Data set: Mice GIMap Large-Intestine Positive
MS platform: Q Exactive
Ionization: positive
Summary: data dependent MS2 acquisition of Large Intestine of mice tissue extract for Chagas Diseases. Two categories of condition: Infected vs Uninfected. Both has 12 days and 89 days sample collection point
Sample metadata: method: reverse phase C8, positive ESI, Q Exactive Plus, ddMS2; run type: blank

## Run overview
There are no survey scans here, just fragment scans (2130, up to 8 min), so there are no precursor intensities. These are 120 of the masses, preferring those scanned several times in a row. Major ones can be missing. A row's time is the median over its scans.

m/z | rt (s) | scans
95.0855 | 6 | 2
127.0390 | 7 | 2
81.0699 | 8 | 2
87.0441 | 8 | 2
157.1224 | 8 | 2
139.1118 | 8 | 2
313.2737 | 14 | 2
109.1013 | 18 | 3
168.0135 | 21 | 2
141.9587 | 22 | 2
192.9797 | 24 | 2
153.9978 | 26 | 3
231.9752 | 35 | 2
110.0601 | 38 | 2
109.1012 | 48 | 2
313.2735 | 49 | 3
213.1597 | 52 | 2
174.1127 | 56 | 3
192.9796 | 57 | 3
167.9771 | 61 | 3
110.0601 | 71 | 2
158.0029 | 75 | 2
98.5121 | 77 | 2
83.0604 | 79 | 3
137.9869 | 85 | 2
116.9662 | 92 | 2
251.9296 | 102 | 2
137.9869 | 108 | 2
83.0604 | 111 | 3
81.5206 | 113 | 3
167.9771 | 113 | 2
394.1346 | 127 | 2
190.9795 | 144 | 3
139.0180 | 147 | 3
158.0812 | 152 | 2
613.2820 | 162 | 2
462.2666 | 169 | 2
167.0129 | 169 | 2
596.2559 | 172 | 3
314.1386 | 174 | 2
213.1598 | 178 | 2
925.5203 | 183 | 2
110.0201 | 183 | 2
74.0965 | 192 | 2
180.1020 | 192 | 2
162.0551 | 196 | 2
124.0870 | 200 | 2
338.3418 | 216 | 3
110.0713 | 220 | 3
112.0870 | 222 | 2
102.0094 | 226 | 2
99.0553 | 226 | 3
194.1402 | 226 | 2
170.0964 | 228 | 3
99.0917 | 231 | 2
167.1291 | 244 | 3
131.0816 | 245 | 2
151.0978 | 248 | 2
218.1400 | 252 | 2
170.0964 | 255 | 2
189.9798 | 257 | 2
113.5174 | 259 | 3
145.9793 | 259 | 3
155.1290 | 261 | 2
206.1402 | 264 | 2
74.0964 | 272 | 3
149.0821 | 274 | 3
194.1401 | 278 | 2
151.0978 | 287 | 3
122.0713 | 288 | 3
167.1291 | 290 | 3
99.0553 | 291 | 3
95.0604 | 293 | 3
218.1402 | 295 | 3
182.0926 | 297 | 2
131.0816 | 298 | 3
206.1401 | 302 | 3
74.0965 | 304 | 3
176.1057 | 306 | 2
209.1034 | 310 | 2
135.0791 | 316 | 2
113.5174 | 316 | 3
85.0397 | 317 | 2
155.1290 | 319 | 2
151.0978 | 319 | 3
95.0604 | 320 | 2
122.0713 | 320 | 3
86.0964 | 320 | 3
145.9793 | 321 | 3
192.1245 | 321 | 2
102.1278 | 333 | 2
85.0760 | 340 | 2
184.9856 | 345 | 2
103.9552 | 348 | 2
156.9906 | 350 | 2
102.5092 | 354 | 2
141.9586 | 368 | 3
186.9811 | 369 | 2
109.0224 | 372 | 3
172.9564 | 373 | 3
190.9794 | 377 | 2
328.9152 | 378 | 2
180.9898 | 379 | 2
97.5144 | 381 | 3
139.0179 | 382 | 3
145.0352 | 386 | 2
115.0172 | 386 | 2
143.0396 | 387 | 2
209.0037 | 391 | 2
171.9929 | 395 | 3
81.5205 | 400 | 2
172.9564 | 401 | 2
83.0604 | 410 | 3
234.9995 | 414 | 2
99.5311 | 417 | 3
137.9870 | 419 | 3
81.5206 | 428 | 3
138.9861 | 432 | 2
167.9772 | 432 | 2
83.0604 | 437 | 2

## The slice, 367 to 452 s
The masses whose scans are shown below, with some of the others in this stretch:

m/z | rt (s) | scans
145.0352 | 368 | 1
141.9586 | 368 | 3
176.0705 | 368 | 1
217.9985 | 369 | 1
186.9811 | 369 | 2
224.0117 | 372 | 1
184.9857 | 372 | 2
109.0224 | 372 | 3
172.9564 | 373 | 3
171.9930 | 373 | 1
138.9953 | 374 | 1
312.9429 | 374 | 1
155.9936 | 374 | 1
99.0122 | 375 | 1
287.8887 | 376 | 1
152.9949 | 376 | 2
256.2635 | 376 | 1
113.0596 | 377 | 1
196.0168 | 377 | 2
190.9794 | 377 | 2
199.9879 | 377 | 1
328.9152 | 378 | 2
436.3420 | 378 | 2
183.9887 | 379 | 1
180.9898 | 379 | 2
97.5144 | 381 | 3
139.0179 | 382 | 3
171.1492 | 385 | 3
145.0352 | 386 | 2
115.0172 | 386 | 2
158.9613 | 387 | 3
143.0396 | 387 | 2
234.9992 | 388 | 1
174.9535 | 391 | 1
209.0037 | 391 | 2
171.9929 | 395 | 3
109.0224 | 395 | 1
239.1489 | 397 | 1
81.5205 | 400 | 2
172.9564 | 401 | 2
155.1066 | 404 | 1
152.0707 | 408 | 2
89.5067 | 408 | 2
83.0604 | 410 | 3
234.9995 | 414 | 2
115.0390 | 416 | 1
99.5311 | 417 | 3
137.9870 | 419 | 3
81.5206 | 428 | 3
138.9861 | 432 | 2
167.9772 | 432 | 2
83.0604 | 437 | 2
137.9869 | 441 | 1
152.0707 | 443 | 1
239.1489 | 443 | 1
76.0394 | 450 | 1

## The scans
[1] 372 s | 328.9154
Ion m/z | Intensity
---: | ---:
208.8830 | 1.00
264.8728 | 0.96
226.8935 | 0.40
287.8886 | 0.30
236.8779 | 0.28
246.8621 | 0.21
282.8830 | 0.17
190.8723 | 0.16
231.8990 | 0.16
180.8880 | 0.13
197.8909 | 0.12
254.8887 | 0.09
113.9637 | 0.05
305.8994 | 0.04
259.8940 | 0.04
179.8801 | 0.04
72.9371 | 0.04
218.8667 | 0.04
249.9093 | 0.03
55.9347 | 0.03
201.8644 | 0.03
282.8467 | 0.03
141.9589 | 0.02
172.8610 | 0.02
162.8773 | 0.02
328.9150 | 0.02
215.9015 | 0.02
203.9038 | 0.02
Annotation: Reads as inorganic or metal-containing ion.

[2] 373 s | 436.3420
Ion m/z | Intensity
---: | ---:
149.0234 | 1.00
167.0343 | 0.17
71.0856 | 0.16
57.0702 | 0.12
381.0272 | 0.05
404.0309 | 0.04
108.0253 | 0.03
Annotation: C26H46NO4+; most likely C26H42O4 as [M+NH4]+. No structure assigned. Class: Benzene and substituted derivatives.
Assigned peaks:
m/z 167.0343 C8H7O4+
m/z 149.0234 C8H5O3+
m/z 71.0856 C5H11+
m/z 57.0702 C4H9+
Possible structures for C26H42O4 [M+NH4]+ (probability):
Dinonyl phthalate, CCCCCCCCCOC(=O)c1ccccc1C(=O)OCCCCCCCCC, p=0.11
Octyl decyl phthalate, CCCCCCCCCCOC(=O)c1ccccc1C(=O)OCCCCCCCC, p=0.05
1-O-heptyl 2-O-undecyl benzene-1,2-dicarboxylate, CCCCCCCCCCCOC(=O)c1ccccc1C(=O)OCCCCCCC, p=0.04
bis(2-ethylheptyl) benzene-1,2-dicarboxylate, CCCCCC(CC)COC(=O)c1ccccc1C(=O)OCC(CC)CCCCC, p=0.03
other, p=0.77

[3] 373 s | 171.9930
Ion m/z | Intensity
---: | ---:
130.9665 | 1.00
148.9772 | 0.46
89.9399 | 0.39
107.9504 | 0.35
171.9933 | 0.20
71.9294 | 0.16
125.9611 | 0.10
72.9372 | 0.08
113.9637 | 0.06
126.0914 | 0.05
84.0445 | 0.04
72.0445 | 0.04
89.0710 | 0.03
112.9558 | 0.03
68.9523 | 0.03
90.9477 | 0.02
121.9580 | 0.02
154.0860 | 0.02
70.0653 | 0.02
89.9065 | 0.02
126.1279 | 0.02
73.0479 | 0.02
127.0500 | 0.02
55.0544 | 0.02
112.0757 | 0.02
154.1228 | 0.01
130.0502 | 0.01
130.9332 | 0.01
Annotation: Reads as inorganic or metal-containing ion.

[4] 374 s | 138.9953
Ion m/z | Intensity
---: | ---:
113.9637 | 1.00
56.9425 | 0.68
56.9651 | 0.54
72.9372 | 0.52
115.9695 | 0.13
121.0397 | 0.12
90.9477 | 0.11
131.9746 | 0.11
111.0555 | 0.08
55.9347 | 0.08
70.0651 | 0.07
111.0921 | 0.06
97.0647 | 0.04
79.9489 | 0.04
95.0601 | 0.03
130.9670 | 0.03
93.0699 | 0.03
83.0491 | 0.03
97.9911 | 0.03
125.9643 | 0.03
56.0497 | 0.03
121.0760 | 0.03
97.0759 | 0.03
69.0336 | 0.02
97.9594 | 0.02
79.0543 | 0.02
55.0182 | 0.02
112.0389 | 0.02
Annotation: Reads as inorganic or metal-containing ion.

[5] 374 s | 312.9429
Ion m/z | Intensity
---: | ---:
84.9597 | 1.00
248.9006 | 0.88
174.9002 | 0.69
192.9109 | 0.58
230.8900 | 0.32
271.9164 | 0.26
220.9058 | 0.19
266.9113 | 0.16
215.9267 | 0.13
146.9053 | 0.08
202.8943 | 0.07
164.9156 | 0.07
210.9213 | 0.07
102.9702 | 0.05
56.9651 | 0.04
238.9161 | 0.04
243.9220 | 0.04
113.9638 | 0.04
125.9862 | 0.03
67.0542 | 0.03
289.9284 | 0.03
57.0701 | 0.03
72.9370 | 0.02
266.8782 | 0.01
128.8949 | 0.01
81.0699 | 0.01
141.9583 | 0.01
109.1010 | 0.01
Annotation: Reads as inorganic or metal-containing ion.

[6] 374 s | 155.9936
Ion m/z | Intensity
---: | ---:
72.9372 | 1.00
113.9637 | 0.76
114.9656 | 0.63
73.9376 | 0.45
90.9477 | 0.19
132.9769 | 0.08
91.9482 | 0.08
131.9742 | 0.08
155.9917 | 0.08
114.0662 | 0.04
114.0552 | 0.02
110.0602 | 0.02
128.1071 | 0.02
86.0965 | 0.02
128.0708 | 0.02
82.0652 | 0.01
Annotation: Reads as inorganic or metal-containing ion.

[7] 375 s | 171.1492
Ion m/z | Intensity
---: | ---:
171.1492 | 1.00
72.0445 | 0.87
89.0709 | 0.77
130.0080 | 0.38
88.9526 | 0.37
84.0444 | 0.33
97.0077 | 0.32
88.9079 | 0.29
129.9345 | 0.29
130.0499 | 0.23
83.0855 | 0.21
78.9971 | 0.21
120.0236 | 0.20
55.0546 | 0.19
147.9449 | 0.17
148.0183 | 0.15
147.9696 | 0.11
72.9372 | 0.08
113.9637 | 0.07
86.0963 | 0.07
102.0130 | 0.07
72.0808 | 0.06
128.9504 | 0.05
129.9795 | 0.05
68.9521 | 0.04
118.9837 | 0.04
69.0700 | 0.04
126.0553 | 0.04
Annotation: The ion is C9H19N2O+. A better scan would help confirm this.

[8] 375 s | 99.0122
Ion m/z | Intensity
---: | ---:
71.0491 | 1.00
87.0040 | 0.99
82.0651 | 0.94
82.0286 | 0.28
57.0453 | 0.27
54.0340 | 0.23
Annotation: Small ions: 54.0340 C3H4N+.

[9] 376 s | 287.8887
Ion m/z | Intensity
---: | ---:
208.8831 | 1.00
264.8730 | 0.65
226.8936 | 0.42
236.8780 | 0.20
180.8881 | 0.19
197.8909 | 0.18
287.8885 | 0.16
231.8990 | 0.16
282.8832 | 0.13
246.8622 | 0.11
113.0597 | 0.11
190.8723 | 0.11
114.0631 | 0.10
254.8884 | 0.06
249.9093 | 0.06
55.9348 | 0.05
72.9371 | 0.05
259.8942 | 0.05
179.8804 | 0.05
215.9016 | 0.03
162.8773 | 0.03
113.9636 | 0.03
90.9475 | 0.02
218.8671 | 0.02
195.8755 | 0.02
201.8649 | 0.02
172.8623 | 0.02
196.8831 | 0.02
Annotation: Reads as inorganic or metal-containing ion.

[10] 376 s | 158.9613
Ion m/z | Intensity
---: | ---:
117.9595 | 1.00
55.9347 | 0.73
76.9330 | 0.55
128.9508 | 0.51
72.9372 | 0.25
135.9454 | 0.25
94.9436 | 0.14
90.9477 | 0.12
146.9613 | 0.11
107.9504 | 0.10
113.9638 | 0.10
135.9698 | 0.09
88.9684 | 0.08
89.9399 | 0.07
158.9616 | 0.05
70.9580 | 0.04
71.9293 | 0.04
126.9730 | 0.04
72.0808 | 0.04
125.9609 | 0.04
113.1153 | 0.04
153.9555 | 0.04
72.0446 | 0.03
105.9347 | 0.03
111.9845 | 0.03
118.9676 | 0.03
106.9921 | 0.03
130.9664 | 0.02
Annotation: Reads as salt cluster ion.

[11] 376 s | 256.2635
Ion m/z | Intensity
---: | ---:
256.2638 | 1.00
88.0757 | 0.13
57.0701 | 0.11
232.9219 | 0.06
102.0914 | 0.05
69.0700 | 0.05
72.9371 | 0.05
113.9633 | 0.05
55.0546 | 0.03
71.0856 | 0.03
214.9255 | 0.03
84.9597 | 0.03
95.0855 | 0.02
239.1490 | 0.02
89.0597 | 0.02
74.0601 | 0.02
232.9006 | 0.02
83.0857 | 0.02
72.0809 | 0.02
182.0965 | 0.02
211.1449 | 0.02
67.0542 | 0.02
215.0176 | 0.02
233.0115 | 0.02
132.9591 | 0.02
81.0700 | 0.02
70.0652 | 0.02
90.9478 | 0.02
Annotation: C16H34NO+; most likely C16H33NO as [M+H]+. No structure assigned.
Assigned peaks:
m/z 256.2638 C16H34NO+ precursor
m/z 102.0914 C5H12NO+
m/z 95.0855 C7H11+
m/z 88.0757 C4H10NO+
m/z 83.0857 C6H11+
m/z 81.0700 C6H9+
m/z 74.0601 C3H8NO+
m/z 72.0809 C4H10N+
m/z 71.0856 C5H11+
m/z 70.0652 C4H8N+
m/z 69.0700 C5H9+
m/z 67.0542 C5H7+
m/z 57.0701 C4H9+
m/z 55.0546 C4H7+

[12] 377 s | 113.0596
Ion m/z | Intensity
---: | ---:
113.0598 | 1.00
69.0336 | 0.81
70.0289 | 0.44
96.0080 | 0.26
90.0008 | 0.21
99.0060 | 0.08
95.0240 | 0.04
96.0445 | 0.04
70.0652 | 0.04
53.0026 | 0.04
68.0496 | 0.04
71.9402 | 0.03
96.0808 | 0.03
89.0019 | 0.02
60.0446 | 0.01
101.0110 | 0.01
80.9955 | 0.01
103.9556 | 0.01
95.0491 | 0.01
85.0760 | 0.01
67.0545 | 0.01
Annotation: The ion is C6H9O2+.

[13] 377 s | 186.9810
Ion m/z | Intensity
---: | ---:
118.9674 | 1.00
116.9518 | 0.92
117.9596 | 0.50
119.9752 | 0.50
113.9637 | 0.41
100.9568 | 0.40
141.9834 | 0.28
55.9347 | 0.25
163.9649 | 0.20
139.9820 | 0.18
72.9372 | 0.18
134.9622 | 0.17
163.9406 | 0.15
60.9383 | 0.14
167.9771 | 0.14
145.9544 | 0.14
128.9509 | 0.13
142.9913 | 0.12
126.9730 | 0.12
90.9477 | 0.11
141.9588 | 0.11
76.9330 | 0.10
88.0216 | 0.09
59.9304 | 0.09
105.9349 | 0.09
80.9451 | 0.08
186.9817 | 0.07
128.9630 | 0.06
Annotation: Reads as inorganic or metal-containing ion.

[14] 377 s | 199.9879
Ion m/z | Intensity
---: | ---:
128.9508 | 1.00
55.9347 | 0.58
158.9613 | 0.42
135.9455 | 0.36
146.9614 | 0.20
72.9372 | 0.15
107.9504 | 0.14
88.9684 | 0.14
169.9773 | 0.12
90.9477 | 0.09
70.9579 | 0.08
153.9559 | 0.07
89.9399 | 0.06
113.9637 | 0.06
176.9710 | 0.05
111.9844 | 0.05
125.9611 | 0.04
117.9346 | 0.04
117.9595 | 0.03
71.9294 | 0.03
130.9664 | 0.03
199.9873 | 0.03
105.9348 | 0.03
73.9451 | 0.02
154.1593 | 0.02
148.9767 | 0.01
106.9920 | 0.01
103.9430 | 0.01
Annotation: Reads as inorganic or metal-containing ion.

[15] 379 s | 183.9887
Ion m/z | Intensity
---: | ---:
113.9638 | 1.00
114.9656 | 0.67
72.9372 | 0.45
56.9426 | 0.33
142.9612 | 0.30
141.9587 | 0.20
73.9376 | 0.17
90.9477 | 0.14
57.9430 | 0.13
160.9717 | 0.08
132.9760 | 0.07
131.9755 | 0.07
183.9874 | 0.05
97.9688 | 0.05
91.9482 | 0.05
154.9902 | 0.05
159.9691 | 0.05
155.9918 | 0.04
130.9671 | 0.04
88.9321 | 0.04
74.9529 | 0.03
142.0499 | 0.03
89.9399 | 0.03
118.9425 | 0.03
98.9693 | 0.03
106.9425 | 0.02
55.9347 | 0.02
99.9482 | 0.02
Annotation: Reads as inorganic or metal-containing ion.

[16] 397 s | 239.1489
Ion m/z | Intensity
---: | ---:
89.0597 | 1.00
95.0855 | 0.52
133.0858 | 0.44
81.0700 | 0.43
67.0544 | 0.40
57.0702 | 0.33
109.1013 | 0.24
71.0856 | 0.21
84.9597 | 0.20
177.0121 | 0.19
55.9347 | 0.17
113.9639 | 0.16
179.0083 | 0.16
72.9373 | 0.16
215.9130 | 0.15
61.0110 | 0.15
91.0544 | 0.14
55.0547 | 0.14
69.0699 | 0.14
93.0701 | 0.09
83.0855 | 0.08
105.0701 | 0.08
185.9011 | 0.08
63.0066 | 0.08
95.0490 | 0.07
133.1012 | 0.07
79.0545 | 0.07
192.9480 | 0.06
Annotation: Tentative composition C10H23O6+.
Assigned peaks:
m/z 133.0858 C6H13O3+
m/z 109.1013 C8H13+
m/z 105.0701 C8H9+
m/z 95.0855 C7H11+
m/z 95.0490 C6H7O+
m/z 93.0701 C7H9+
m/z 91.0544 C7H7+
m/z 89.0597 C4H9O2+
m/z 83.0855 C6H11+
m/z 81.0700 C6H9+
m/z 79.0545 C6H7+
m/z 71.0856 C5H11+
m/z 69.0699 C5H9+
m/z 67.0544 C5H7+
m/z 57.0702 C4H9+
m/z 55.0547 C4H7+

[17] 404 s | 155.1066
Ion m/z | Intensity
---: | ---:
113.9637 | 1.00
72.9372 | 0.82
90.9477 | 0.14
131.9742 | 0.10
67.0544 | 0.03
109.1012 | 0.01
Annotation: Tentative composition C9H15O2+. The call may need more than this one scan. Much of the strong signal is not assigned to this ion.

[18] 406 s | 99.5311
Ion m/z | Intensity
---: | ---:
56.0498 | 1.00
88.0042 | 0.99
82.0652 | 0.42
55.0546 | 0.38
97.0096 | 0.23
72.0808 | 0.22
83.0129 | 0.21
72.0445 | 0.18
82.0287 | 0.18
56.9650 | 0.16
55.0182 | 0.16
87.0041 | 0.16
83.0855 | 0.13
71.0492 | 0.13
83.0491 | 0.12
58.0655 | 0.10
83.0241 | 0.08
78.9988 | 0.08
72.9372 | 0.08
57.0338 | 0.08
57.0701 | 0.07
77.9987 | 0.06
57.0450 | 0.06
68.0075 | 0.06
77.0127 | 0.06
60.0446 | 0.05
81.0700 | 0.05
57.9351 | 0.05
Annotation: Not annotated.

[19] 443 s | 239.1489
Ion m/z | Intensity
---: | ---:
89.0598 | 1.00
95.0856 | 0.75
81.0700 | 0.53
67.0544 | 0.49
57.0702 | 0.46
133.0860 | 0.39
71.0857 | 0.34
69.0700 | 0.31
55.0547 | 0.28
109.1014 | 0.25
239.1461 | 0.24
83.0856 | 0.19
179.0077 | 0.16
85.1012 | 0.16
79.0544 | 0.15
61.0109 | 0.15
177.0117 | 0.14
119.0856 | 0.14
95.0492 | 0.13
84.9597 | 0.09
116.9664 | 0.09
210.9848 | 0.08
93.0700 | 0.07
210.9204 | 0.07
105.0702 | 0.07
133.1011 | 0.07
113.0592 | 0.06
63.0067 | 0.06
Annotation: Tentative composition C10H23O6+.
Assigned peaks:
m/z 133.0860 C6H13O3+
m/z 119.0856 C9H11+
m/z 113.0592 C6H9O2+
m/z 109.1014 C8H13+
m/z 105.0702 C8H9+
m/z 95.0856 C7H11+
m/z 95.0492 C6H7O+
m/z 93.0700 C7H9+
m/z 89.0598 C4H9O2+
m/z 85.1012 C6H13+
m/z 83.0856 C6H11+
m/z 81.0700 C6H9+
m/z 79.0544 C6H7+
m/z 71.0857 C5H11+
m/z 69.0700 C5H9+
m/z 67.0544 C5H7+
m/z 57.0702 C4H9+
m/z 55.0547 C4H7+

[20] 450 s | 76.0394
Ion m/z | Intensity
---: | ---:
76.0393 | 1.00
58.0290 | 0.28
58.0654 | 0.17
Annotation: C2H6NO2+; most likely C2H5NO2 as [M+H]+. No structure assigned. Class: Carboxylic acids and derivatives.
Assigned peaks:
m/z 76.0393 C2H6NO2+ precursor
m/z 58.0290 C2H4NO+ (loss of H2O)
Possible structures for C2H5NO2 [M+H]+ (probability):
Glycine, NCC(=O)O, p=0.46
other, p=0.54

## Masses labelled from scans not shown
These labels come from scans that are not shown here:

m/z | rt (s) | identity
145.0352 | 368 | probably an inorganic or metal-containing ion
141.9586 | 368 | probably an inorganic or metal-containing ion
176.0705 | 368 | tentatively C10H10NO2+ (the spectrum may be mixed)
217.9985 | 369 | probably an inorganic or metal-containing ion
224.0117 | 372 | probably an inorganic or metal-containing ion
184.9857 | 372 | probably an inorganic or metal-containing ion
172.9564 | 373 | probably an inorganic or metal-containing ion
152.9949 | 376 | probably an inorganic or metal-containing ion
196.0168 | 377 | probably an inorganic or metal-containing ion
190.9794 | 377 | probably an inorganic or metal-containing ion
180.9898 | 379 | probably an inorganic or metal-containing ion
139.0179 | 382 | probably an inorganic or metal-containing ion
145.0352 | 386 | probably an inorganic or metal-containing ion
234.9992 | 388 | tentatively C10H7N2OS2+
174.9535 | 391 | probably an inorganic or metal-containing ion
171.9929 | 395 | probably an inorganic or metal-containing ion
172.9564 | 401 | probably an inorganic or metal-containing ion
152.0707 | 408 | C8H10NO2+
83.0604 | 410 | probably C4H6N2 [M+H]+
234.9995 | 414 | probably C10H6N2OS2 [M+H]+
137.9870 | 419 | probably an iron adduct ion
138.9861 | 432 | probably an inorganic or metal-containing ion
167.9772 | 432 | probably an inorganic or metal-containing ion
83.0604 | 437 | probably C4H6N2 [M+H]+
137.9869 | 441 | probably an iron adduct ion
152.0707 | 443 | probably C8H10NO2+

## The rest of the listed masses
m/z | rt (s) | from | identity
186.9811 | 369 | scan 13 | probably an inorganic or metal-containing ion
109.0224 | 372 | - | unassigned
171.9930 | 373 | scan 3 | probably an inorganic or metal-containing ion
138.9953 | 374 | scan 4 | probably an inorganic or metal-containing ion
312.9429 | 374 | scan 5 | probably an inorganic or metal-containing ion
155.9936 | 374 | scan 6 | probably an inorganic or metal-containing ion
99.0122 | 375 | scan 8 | unassigned
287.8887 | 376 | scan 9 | probably an inorganic or metal-containing ion
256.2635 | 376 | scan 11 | probably C16H33NO [M+H]+
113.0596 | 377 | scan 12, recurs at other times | probably C6H9O2+ (perhaps background, or a peak's tail)
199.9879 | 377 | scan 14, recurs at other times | probably an inorganic or metal-containing ion (perhaps background, or a peak's tail)
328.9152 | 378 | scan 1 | probably an inorganic or metal-containing ion
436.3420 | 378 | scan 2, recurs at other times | probably C26H42O4 [M+NH4]+ (perhaps background, or a peak's tail)
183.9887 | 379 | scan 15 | probably an inorganic or metal-containing ion
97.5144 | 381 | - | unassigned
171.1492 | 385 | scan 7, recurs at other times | probably C9H19N2O+ (perhaps background, or a peak's tail)
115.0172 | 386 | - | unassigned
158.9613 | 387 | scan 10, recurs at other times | probably a salt cluster ion (perhaps background, or a peak's tail)
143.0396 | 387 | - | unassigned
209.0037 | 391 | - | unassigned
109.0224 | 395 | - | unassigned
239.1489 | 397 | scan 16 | tentatively C10H23O6+
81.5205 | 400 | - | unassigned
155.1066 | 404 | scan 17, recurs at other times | tentatively C9H15O2+ (the spectrum may be mixed) (perhaps background, or a peak's tail)
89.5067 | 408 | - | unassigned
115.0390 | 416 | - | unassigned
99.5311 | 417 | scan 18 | unassigned
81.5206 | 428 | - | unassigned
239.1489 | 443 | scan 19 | tentatively C10H23O6+
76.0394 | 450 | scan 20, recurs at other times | probably C2H5NO2 [M+H]+ (perhaps background, or a peak's tail)